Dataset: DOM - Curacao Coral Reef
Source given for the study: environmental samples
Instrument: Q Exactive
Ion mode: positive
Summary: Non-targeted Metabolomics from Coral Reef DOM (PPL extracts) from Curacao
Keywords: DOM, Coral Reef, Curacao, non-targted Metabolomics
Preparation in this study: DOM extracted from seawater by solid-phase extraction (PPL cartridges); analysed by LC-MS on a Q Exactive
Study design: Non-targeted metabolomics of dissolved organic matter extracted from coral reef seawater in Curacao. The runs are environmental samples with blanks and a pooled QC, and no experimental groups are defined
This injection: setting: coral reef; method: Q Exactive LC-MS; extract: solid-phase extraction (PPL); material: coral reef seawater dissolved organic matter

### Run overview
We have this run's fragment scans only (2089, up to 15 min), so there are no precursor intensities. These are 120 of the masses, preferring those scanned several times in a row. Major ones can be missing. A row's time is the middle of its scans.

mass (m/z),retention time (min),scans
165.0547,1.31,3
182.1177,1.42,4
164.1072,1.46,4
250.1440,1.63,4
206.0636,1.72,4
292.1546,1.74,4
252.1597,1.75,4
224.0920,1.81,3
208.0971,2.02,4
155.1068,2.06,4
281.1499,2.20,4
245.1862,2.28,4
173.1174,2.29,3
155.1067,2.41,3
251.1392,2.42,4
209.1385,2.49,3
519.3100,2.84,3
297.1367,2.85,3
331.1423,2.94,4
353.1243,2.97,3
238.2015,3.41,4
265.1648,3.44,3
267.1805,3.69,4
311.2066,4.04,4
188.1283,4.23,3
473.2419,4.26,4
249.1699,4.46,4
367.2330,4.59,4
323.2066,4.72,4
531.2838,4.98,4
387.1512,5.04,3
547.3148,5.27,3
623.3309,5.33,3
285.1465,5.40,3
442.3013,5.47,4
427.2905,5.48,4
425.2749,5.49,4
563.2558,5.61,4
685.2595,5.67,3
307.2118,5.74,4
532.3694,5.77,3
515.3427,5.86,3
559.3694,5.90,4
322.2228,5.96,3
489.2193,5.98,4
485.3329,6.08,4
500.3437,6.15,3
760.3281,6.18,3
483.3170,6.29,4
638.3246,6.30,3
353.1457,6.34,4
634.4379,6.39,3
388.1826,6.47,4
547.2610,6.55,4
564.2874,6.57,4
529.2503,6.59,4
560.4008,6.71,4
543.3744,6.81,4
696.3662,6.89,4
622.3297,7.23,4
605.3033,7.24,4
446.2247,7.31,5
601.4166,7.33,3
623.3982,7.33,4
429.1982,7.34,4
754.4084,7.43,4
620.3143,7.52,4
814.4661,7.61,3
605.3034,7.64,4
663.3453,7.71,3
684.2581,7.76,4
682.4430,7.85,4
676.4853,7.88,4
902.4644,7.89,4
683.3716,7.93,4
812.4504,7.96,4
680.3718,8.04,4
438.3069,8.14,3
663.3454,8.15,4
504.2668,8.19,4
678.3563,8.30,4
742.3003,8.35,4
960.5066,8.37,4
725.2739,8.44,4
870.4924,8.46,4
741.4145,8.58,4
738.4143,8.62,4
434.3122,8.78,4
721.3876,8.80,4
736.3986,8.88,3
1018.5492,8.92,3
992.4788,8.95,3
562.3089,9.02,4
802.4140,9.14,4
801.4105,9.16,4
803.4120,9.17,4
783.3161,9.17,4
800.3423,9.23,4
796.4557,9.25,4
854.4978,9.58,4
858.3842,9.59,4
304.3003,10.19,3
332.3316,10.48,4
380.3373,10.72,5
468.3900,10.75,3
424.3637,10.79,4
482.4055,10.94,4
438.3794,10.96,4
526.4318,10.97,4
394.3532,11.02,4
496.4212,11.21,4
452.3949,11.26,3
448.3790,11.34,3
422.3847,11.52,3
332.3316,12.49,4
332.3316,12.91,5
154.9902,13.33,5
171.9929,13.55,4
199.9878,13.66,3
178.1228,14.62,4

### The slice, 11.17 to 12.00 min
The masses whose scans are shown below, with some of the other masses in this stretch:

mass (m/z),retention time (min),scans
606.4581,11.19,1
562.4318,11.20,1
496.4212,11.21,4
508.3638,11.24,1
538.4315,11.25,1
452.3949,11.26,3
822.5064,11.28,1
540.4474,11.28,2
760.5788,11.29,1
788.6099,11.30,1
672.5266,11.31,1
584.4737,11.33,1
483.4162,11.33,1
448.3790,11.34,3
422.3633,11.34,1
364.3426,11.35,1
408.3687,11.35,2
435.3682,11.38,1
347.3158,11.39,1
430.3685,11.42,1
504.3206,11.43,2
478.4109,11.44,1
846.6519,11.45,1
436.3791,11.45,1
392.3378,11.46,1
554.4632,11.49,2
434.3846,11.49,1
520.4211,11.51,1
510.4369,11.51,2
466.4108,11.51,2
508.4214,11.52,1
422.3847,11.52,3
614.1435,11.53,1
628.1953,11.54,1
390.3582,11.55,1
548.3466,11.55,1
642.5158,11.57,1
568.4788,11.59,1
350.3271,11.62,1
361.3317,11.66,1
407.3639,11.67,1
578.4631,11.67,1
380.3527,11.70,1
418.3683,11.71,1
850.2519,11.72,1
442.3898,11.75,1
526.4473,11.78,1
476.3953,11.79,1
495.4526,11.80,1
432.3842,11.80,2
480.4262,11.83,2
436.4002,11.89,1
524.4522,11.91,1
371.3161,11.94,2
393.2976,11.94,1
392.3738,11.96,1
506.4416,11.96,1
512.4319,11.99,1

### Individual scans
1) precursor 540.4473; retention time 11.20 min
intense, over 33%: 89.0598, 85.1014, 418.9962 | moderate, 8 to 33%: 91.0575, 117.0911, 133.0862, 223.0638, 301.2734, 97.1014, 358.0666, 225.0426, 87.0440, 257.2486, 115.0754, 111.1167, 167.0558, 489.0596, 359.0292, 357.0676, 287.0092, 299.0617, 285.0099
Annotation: [M+NH4]+ of C28H58O8; a weak lead is CCCCCCCCCCCCCCOCCOCCOCCOCCOCCOCCOCCO or something close to it. (p = 0.50).
Peaks: m/z 85.1014 C6H13+; m/z 87.0440 C4H7O2+; m/z 97.1014 C7H13+; m/z 111.1167 C8H15+; m/z 115.0754 C6H11O2+; m/z 117.0911 C6H13O2+; m/z 167.0558 C5H11O6+; m/z 257.2486 C16H33O2+

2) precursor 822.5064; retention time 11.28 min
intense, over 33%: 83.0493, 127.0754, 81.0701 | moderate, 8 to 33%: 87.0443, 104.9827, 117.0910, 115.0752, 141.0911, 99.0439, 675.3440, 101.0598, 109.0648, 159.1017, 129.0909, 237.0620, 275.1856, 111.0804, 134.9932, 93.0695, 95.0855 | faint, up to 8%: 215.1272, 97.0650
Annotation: Fragments with one fitting formula: 159.1017 C8H15O3+, 141.0911 C8H13O2+, 129.0909 C7H13O2+, 127.0754 C7H11O2+, 117.0910 C6H13O2+, 115.0752 C6H11O2+, 111.0804 C7H11O+, 109.0648 C7H9O+, 101.0598 C5H9O2+, 99.0439 C5H7O2+, 97.0650 C6H9O+, 95.0855 C7H11+, 93.0695 C7H9+, 87.0443 C4H7O2+, 83.0493 C5H7O+, 81.0701 C6H9+. No formula scored well. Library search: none.

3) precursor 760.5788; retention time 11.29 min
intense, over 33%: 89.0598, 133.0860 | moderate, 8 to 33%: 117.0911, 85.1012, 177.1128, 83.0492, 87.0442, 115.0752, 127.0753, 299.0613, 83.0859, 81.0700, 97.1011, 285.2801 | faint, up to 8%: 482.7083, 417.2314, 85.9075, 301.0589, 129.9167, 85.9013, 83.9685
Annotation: Likely formula C38H78O13 ([M+NH4]+, ion C38H82NO13+). (p = 0.94). Likely class: Organooxygen compounds.
Peaks: m/z 81.0700 C6H9+; m/z 83.0492 C5H7O+; m/z 83.0859 C6H11+; m/z 85.1012 C6H13+; m/z 87.0442 C4H7O2+; m/z 89.0598 C4H9O2+; m/z 97.1011 C7H13+; m/z 115.0752 C6H11O2+; m/z 117.0911 C6H13O2+; m/z 127.0753 C7H11O2+; m/z 133.0860 C6H13O3+; m/z 177.1128 C8H17O4+; m/z 299.0613 C9H15O11+
Possible structures for C38H78O13 [M+NH4]+ (probability): 0.48 CCCCCCCCCCCCCCOCCOCCOCCOCCOCCOCCOCCOCCOCCOCCOCCOCCO; 0.52 none of these

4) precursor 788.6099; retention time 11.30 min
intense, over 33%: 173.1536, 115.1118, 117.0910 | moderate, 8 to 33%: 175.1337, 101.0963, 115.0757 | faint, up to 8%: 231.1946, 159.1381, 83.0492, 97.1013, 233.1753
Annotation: Likely formula C40H82O13 ([M+NH4]+, ion C40H86NO13+). (p = 0.88). Likely class: Organooxygen compounds.
Peaks: m/z 101.0963 C6H13O+; m/z 115.0757 C6H11O2+; m/z 115.1118 C7H15O+; m/z 117.0910 C6H13O2+; m/z 159.1381 C9H19O2+; m/z 173.1536 C10H21O2+; m/z 175.1337 C9H19O3+; m/z 231.1946 C13H27O3+
Possible structures for C40H82O13 [M+NH4]+ (probability): 0.49 CCCCOCC(C)OCC(C)OCC(C)OCC(C)OCC(C)OCC(C)OCC(C)OCC(C)OCC(C)OCC(C)OCC(C)OCC(C)O; 0.15 CCCCOC(C)COC(C)COC(C)COC(C)COC(C)COC(C)COC(C)COC(C)COC(C)COC(C)COC(C)COC(C)CO; 0.36 none of these

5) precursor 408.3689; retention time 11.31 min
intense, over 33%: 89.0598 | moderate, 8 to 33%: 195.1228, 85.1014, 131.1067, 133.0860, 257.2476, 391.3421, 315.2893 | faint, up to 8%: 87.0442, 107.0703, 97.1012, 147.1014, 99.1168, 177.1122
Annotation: Likely formula C22H46O5 ([M+NH4]+, ion C22H50NO5+). (p = 0.99). Likely class: Organooxygen compounds.
Peaks: m/z 85.1014 C6H13+; m/z 87.0442 C4H7O2+; m/z 97.1012 C7H13+; m/z 107.0703 C4H11O3+; m/z 131.1067 C7H15O2+; m/z 195.1228 C8H19O5+; m/z 315.2893 C19H39O3+; m/z 391.3421 C22H47O5+
Possible structures for C22H46O5 [M+NH4]+ (probability): 0.05 CCCCCCCCCCCCOCCOCCOCC(C)OCC(C)O (in silico); 0.05 2-[2-[2-(2-tetradecoxyethoxy)ethoxy]ethoxy]ethanol, CCCCCCCCCCCCCCOCCOCCOCCOCCO; 0.90 none of these

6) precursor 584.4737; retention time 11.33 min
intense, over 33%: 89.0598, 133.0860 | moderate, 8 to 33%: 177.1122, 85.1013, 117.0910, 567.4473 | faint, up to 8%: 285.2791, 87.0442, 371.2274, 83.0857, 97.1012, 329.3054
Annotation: [M+NH4]+ of C30H62O9; a weak lead is CCCCCCCCCCCCCCOCCOCCOCCOCCOCCOCCOCCOCCO or something close to it. (p = 0.65). Likely class: Organooxygen compounds.
Peaks: m/z 83.0857 C6H11+; m/z 85.1013 C6H13+; m/z 87.0442 C4H7O2+; m/z 89.0598 C4H9O2+; m/z 97.1012 C7H13+; m/z 117.0910 C6H13O2+; m/z 133.0860 C6H13O3+; m/z 177.1122 C8H17O4+; m/z 285.2791 C18H37O2+; m/z 371.2274 C16H35O9+; m/z 567.4473 C30H63O9+

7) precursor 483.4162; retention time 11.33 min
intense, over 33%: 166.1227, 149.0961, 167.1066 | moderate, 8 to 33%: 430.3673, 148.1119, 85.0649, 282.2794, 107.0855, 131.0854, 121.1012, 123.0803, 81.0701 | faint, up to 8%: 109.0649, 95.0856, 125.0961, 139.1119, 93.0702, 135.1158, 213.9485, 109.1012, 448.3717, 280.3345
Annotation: Likely formula C28H51NO4 ([M+NH4]+, ion C28H55N2O4+). (p = 0.78).
Peaks: m/z 81.0701 C6H9+; m/z 85.0649 C5H9O+; m/z 93.0702 C7H9+; m/z 95.0856 C7H11+; m/z 107.0855 C8H11+; m/z 109.0649 C7H9O+; m/z 109.1012 C8H13+; m/z 121.1012 C9H13+; m/z 123.0803 C8H11O+; m/z 125.0961 C8H13O+; m/z 131.0854 C10H11+; m/z 139.1119 C9H15O+; m/z 148.1119 C10H14N+; m/z 149.0961 C10H13O+; m/z 166.1227 C10H16NO+; m/z 167.1066 C10H15O2+; m/z 282.2794 C18H36NO+; m/z 430.3673 C28H48NO2+

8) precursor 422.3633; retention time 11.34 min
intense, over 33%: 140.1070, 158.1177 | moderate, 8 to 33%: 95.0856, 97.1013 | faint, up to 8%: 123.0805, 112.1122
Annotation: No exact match. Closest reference: FA 18:1 amide of gamma-aminobutyric acid ([M+H]+ 368.3159), shifted by +54.0470 (+C4H6). (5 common, 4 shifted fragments) So [M+H]+ of C26H47NO3. Treat the relationship as a lead only.
Peaks: m/z 95.0856 C7H11+; m/z 97.1013 C7H13+; m/z 123.0805 C8H11O+; m/z 140.1070 C8H14NO+; m/z 158.1177 C8H16NO2+

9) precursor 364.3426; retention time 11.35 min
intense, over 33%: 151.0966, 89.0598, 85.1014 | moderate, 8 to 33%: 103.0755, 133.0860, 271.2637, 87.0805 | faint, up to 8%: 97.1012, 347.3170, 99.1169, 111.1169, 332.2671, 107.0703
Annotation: [M+NH4]+ of C20H42O4; a weak lead is 2-[2-(2-tetradecoxyethoxy)ethoxy]ethanol, CCCCCCCCCCCCCCOCCOCCOCCO or something close to it. (p = 0.59). Likely class: Organooxygen compounds.
Peaks: m/z 85.1014 C6H13+; m/z 87.0805 C5H11O+; m/z 97.1012 C7H13+; m/z 99.1169 C7H15+; m/z 103.0755 C5H11O2+; m/z 111.1169 C8H15+; m/z 151.0966 C6H15O4+; m/z 271.2637 C17H35O2+; m/z 347.3170 C20H43O4+

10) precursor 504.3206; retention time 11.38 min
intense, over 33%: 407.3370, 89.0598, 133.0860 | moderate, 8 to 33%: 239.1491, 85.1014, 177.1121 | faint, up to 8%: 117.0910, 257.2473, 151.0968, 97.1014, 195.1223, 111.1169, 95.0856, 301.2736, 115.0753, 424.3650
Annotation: Likely C12-alkyl-5-ethoxy-sulfate, CCCCCCCCCCCCOCCOCCOCCOCCOCCOS(=O)(=O)O or a close isomer (C22H46O9S, [M+NH4]+). (p = 0.74). Likely class: Organic sulfuric acids and derivatives.
Peaks: m/z 85.1014 C6H13+; m/z 89.0598 C4H9O2+; m/z 97.1014 C7H13+; m/z 111.1169 C8H15+; m/z 117.0910 C6H13O2+; m/z 133.0860 C6H13O3+; m/z 151.0968 C6H15O4+; m/z 177.1121 C8H17O4+; m/z 195.1223 C8H19O5+; m/z 239.1491 C10H23O6+; m/z 257.2473 C16H33O2+; m/z 407.3370 C22H47O6+

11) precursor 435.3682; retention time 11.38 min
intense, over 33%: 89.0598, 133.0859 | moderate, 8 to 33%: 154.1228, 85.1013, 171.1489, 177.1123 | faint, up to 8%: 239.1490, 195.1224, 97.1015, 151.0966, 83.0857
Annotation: [M+H]+ of C24H50O6; a weak lead is CCCCCCCCCCCCCCOCCOCCOCCOCCOCCO or something close to it. (p = 0.56). Likely class: Organooxygen compounds.
Peaks: m/z 85.1013 C6H13+; m/z 97.1015 C7H13+; m/z 151.0966 C6H15O4+; m/z 195.1224 C8H19O5+; m/z 239.1490 C10H23O6+

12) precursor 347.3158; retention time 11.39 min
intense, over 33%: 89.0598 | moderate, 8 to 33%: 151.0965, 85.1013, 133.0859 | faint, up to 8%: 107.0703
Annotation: Elutes with scan 9, and together they fit one molecule, C20H42O4, as [M+NH4]+ there and [M+H]+ here. Likely 2-[2-(2-tetradecoxyethoxy)ethoxy]ethanol, CCCCCCCCCCCCCCOCCOCCOCCO or a close isomer (C20H42O4, [M+H]+). (p = 0.72). Likely class: Organooxygen compounds.
Peaks: m/z 85.1013 C6H13+; m/z 107.0703 C4H11O3+; m/z 151.0965 C6H15O4+

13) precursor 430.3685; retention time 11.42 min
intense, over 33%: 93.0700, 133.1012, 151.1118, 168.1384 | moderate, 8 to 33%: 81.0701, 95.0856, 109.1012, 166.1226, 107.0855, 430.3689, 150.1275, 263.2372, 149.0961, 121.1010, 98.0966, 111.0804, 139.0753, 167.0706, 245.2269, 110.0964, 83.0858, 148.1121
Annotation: Ion formula C28H48NO2+; adduct and structure open. (p = 1.00).
Peaks: m/z 81.0701 C6H9+; m/z 83.0858 C6H11+; m/z 93.0700 C7H9+; m/z 95.0856 C7H11+; m/z 98.0966 C6H12N+; m/z 107.0855 C8H11+; m/z 109.1012 C8H13+; m/z 110.0964 C7H12N+; m/z 111.0804 C7H11O+; m/z 121.1010 C9H13+; m/z 133.1012 C10H13+; m/z 139.0753 C8H11O2+; m/z 148.1121 C10H14N+; m/z 149.0961 C10H13O+; m/z 150.1275 C10H16N+; m/z 151.1118 C10H15O+; m/z 166.1226 C10H16NO+; m/z 168.1384 C10H18NO+; m/z 245.2269 C18H29+; m/z 263.2372 C18H31O+; m/z 430.3689 C28H48NO2+ (precursor)

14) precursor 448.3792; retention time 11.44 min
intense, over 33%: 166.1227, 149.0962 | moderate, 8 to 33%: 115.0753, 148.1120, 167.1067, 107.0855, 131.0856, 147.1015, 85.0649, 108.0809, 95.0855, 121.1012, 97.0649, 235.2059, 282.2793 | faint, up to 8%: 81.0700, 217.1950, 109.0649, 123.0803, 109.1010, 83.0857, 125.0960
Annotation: Comes out with scan 7, and together they fit one molecule, C28H51NO4, as [M+NH4]+ there and [M+H-H2O]+ here. The ion is then C28H50NO3+.
Peaks: m/z 81.0700 C6H9+; m/z 83.0857 C6H11+; m/z 85.0649 C5H9O+; m/z 95.0855 C7H11+; m/z 97.0649 C6H9O+; m/z 107.0855 C8H11+; m/z 108.0809 C7H10N+; m/z 109.0649 C7H9O+; m/z 109.1010 C8H13+; m/z 115.0753 C6H11O2+; m/z 121.1012 C9H13+; m/z 123.0803 C8H11O+; m/z 125.0960 C8H13O+; m/z 131.0856 C10H11+; m/z 147.1015 C7H15O3+; m/z 148.1120 C10H14N+; m/z 149.0962 C10H13O+; m/z 166.1227 C10H16NO+; m/z 167.1067 C10H15O2+; m/z 217.1950 C16H25+; m/z 235.2059 C16H27O+; m/z 282.2793 C18H36NO+

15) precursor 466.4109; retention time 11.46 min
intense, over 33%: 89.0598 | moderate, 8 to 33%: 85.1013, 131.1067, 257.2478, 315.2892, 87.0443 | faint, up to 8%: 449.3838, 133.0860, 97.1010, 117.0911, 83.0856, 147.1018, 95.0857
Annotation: Likely formula C25H52O6 ([M+NH4]+, ion C25H56NO6+). (p = 0.96). Likely class: Organooxygen compounds.
Peaks: m/z 83.0856 C6H11+; m/z 85.1013 C6H13+; m/z 87.0443 C4H7O2+; m/z 97.1010 C7H13+; m/z 117.0911 C6H13O2+; m/z 131.1067 C7H15O2+; m/z 449.3838 C25H53O6+
Possible structures for C25H52O6 [M+NH4]+ (probability): 0.11 CCCCCCCCCCCCOCCOCCOCC(C)OCC(C)OCC(C)O (in silico); 0.06 CCCCCCCCCCCCOCC(C)OCC(C)OCC(C)OCCOCCO; 0.83 none of these

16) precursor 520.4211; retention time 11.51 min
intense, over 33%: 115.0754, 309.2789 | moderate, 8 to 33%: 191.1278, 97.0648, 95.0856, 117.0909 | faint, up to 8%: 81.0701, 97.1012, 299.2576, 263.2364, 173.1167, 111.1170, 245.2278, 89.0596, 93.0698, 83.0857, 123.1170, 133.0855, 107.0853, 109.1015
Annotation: Likely formula C28H54O7 ([M+NH4]+, ion C28H58NO7+). (p = 0.95).
Peaks: m/z 81.0701 C6H9+; m/z 95.0856 C7H11+; m/z 97.0648 C6H9O+; m/z 97.1012 C7H13+; m/z 111.1170 C8H15+; m/z 115.0754 C6H11O2+; m/z 117.0909 C6H13O2+; m/z 173.1167 C9H17O3+; m/z 191.1278 C9H19O4+; m/z 263.2364 C18H31O+; m/z 299.2576 C18H35O3+

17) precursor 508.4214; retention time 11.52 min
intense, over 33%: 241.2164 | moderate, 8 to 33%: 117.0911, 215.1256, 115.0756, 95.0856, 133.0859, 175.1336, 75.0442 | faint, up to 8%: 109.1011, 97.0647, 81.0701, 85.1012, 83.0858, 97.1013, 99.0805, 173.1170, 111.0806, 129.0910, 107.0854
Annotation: Likely formula C27H54O7 ([M+NH4]+, ion C27H58NO7+). (p = 0.96).
Peaks: m/z 75.0442 C3H7O2+; m/z 81.0701 C6H9+; m/z 83.0858 C6H11+; m/z 85.1012 C6H13+; m/z 95.0856 C7H11+; m/z 97.0647 C6H9O+; m/z 97.1013 C7H13+; m/z 99.0805 C6H11O+; m/z 109.1011 C8H13+; m/z 111.0806 C7H11O+; m/z 115.0756 C6H11O2+; m/z 117.0911 C6H13O2+; m/z 173.1170 C9H17O3+; m/z 175.1336 C9H19O3+; m/z 241.2164 C15H29O2+

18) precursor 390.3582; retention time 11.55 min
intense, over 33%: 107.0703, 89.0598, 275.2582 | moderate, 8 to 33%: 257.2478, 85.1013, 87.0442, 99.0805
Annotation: Best ion formula, uncertain: C22H48NO4+. (p = 0.86).
Peaks: m/z 85.1013 C6H13+; m/z 87.0442 C4H7O2+; m/z 99.0805 C6H11O+; m/z 107.0703 C4H11O3+; m/z 257.2478 C16H33O2+; m/z 275.2582 C16H35O3+

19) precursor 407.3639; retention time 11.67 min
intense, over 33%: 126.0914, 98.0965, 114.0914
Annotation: Ion formula C25H47N2O2+; adduct and structure open. (p = 0.99).
Peaks: m/z 98.0965 C6H12N+; m/z 114.0914 C6H12NO+; m/z 126.0914 C7H12NO+

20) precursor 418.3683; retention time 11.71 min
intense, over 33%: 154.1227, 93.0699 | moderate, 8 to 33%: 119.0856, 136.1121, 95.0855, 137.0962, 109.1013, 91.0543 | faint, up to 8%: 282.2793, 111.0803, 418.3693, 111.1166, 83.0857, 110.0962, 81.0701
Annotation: Best ion formula, uncertain: C27H48NO2+. (p = 0.60).
Peaks: m/z 83.0857 C6H11+; m/z 91.0543 C7H7+; m/z 93.0699 C7H9+; m/z 95.0855 C7H11+; m/z 109.1013 C8H13+; m/z 111.0803 C7H11O+; m/z 111.1166 C8H15+; m/z 119.0856 C9H11+; m/z 136.1121 C9H14N+; m/z 137.0962 C9H13O+; m/z 154.1227 C9H16NO+; m/z 282.2793 C18H36NO+; m/z 418.3693 C27H48NO2+ (precursor)

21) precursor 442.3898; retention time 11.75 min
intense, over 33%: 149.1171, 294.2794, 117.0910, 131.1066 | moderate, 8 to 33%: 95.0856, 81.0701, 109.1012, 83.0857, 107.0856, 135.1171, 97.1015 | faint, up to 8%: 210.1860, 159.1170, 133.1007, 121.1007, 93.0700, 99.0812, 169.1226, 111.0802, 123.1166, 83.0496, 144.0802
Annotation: Best ion formula, uncertain: C26H52NO4+. (p = 0.88).
Peaks: m/z 81.0701 C6H9+; m/z 83.0496 C5H7O+; m/z 83.0857 C6H11+; m/z 93.0700 C7H9+; m/z 95.0856 C7H11+; m/z 97.1015 C7H13+; m/z 99.0812 C6H11O+; m/z 107.0856 C8H11+; m/z 109.1012 C8H13+; m/z 111.0802 C7H11O+; m/z 117.0910 C6H13O2+; m/z 121.1007 C9H13+; m/z 123.1166 C9H15+; m/z 131.1066 C7H15O2+; m/z 133.1007 C10H13+; m/z 135.1171 C10H15+; m/z 144.0802 C10H10N+; m/z 149.1171 C7H17O3+; m/z 159.1170 C12H15+; m/z 169.1226 C10H17O2+; m/z 210.1860 C13H24NO+; m/z 294.2794 C19H36NO+

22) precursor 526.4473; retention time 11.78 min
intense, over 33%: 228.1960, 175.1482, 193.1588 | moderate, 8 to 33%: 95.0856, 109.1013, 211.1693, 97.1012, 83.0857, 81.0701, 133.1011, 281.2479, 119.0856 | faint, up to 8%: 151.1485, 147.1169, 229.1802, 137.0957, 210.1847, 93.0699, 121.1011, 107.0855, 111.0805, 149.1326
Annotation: Precursor ion composition C31H60NO5+; no structure assigned.
Peaks: m/z 81.0701 C6H9+; m/z 83.0857 C6H11+; m/z 93.0699 C7H9+; m/z 95.0856 C7H11+; m/z 97.1012 C7H13+; m/z 107.0855 C8H11+; m/z 109.1013 C8H13+; m/z 111.0805 C7H11O+; m/z 119.0856 C9H11+; m/z 121.1011 C9H13+; m/z 133.1011 C10H13+; m/z 137.0957 C9H13O+; m/z 147.1169 C11H15+; m/z 149.1326 C11H17+; m/z 151.1485 C11H19+; m/z 175.1482 C13H19+; m/z 193.1588 C13H21O+; m/z 210.1847 C13H24NO+; m/z 211.1693 C13H23O2+; m/z 228.1960 C13H26NO2+; m/z 229.1802 C13H25O3+; m/z 281.2479 C18H33O2+

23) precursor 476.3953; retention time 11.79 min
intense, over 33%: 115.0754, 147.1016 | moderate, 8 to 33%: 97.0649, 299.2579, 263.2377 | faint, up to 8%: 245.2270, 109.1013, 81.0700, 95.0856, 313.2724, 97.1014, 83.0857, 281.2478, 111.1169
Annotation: Likely formula C26H50O6 ([M+NH4]+, ion C26H54NO6+). (p = 0.95). Likely class: Fatty Acyls.
Peaks: m/z 81.0700 C6H9+; m/z 95.0856 C7H11+; m/z 97.0649 C6H9O+; m/z 97.1014 C7H13+; m/z 109.1013 C8H13+; m/z 115.0754 C6H11O2+; m/z 147.1016 C7H15O3+; m/z 245.2270 C18H29+; m/z 299.2579 C18H35O3+

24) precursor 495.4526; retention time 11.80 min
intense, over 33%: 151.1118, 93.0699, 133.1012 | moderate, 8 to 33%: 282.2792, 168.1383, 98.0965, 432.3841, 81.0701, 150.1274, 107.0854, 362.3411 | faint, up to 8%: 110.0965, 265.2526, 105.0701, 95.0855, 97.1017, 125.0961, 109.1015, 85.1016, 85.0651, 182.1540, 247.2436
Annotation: Best ion formula, uncertain: C30H59N2O3+. This ion alone may not settle the call. (p = 0.89).
Peaks: m/z 81.0701 C6H9+; m/z 93.0699 C7H9+; m/z 95.0855 C7H11+; m/z 97.1017 C7H13+; m/z 98.0965 C6H12N+; m/z 105.0701 C8H9+; m/z 107.0854 C8H11+; m/z 109.1015 C8H13+; m/z 110.0965 C7H12N+; m/z 125.0961 C8H13O+; m/z 133.1012 C10H13+; m/z 150.1274 C10H16N+; m/z 151.1118 C10H15O+; m/z 168.1383 C10H18NO+; m/z 265.2526 C18H33O+; m/z 282.2792 C18H36NO+; m/z 362.3411 C24H44NO+; m/z 432.3841 C28H50NO2+

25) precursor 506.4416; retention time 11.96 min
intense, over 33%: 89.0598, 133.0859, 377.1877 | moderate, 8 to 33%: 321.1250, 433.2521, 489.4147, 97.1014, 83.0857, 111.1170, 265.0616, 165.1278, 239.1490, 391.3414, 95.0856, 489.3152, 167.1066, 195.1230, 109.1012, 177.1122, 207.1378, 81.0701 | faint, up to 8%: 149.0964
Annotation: [M+NH4]+ of C28H56O6; a weak lead is CCCCCCCCC=CCCCCCCCCOCCOCCOCCOCCOCCO or something close to it. (p = 0.58).
Peaks: m/z 81.0701 C6H9+; m/z 83.0857 C6H11+; m/z 95.0856 C7H11+; m/z 97.1014 C7H13+; m/z 109.1012 C8H13+; m/z 111.1170 C8H15+; m/z 149.0964 C10H13O+; m/z 165.1278 C11H17O+; m/z 167.1066 C10H15O2+; m/z 195.1230 C8H19O5+; m/z 207.1378 C13H19O2+; m/z 239.1490 C10H23O6+; m/z 391.3414 C22H47O5+; m/z 489.4147 C28H57O6+

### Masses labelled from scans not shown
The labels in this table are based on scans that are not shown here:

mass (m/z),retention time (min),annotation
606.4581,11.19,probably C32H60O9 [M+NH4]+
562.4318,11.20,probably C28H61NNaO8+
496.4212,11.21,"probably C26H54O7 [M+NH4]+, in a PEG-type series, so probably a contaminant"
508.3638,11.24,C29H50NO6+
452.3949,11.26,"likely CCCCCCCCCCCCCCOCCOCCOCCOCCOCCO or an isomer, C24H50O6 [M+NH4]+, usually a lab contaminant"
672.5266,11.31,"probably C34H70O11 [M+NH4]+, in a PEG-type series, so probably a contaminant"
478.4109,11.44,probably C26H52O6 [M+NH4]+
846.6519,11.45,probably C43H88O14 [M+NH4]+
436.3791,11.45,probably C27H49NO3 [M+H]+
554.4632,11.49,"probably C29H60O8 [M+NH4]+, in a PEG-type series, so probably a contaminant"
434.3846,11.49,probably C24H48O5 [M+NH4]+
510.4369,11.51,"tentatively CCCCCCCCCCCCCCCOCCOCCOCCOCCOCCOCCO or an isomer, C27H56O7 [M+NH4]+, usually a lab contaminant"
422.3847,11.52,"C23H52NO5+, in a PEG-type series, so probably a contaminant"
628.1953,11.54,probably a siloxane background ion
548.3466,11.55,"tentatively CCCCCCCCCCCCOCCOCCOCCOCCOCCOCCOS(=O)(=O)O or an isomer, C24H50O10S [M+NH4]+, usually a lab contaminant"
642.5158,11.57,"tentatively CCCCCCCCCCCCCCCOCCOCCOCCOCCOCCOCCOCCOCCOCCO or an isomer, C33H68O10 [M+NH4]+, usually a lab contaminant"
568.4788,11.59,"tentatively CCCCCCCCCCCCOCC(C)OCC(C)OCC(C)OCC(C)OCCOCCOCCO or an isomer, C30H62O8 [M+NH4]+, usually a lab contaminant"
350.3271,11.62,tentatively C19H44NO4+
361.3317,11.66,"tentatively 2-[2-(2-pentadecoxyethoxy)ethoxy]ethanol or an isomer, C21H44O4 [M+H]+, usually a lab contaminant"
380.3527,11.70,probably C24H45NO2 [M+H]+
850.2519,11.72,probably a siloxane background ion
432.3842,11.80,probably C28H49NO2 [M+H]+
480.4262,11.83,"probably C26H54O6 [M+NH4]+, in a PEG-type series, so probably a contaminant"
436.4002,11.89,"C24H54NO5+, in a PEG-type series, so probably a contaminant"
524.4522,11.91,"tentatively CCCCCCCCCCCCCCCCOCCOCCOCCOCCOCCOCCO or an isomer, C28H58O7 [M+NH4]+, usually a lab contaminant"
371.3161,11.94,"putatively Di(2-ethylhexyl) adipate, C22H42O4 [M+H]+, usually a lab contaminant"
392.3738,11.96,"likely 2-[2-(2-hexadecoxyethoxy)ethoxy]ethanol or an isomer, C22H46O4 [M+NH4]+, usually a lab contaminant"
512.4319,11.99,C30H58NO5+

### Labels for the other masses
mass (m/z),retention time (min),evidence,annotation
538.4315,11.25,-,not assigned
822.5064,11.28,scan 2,not assigned
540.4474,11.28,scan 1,"tentatively CCCCCCCCCCCCCCOCCOCCOCCOCCOCCOCCOCCO or an isomer, C28H58O8 [M+NH4]+, usually a lab contaminant"
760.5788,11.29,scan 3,probably C38H78O13 [M+NH4]+
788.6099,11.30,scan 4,probably C40H82O13 [M+NH4]+
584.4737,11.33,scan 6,"tentatively CCCCCCCCCCCCCCOCCOCCOCCOCCOCCOCCOCCOCCO or an isomer, C30H62O9 [M+NH4]+, usually a lab contaminant"
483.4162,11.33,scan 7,probably C28H51NO4 [M+NH4]+
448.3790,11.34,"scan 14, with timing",probably [M+H-H2O]+ of the molecule that gives 483.4162 (C28H51NO4)
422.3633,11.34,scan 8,probably C26H47NO3 [M+H]+
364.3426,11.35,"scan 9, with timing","probably [M+NH4]+ of the molecule that gives 347.3158 (likely 2-[2-(2-tetradecoxyethoxy)ethoxy]ethanol or an isomer), usually a lab contaminant"
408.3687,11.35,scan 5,"probably C22H46O5 [M+NH4]+, in a PEG-type series, so probably a contaminant"
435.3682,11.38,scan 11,"tentatively CCCCCCCCCCCCCCOCCOCCOCCOCCOCCO or an isomer, C24H50O6 [M+H]+, usually a lab contaminant"
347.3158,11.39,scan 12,"likely 2-[2-(2-tetradecoxyethoxy)ethoxy]ethanol or an isomer, C20H42O4 [M+H]+, usually a lab contaminant"
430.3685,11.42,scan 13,C28H48NO2+
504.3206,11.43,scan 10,"likely C12-alkyl-5-ethoxy-sulfate or an isomer, C22H46O9S [M+NH4]+, usually a lab contaminant"
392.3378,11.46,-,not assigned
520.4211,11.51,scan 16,probably C28H54O7 [M+NH4]+
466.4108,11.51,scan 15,"probably C25H52O6 [M+NH4]+, in a PEG-type series, so probably a contaminant"
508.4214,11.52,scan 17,probably C27H54O7 [M+NH4]+
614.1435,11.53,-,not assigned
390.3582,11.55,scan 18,tentatively C22H48NO4+
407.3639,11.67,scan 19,C25H47N2O2+
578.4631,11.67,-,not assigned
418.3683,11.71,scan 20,tentatively C27H48NO2+
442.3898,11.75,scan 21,tentatively C26H52NO4+
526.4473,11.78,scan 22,C31H60NO5+
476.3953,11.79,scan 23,probably C26H50O6 [M+NH4]+
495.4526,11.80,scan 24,tentatively C30H59N2O3+
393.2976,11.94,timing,"probably [M+Na]+ of the molecule that gives 371.3161 (putatively Di(2-ethylhexyl) adipate), usually a lab contaminant"
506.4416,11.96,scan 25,"tentatively CCCCCCCCC=CCCCCCCCCOCCOCCOCCOCCOCCO or an isomer, C28H56O6 [M+NH4]+, usually a lab contaminant"

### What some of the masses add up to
- At 11.33 min, 2 masses probably come from one molecule, C28H51NO4: 483.4162 [M+NH4]+ and 448.3790 [M+H-H2O]+.
- At 11.39 min, 2 masses probably come from one molecule, likely 2-[2-(2-tetradecoxyethoxy)ethoxy]ethanol or an isomer (C20H42O4), usually a lab contaminant: 347.3158 [M+H]+ and 364.3426 [M+NH4]+.
- At 11.94 min, 2 masses probably come from one molecule, putatively Di(2-ethylhexyl) adipate (C22H42O4), usually a lab contaminant: 371.3161 [M+H]+ and 393.2976 [M+Na]+.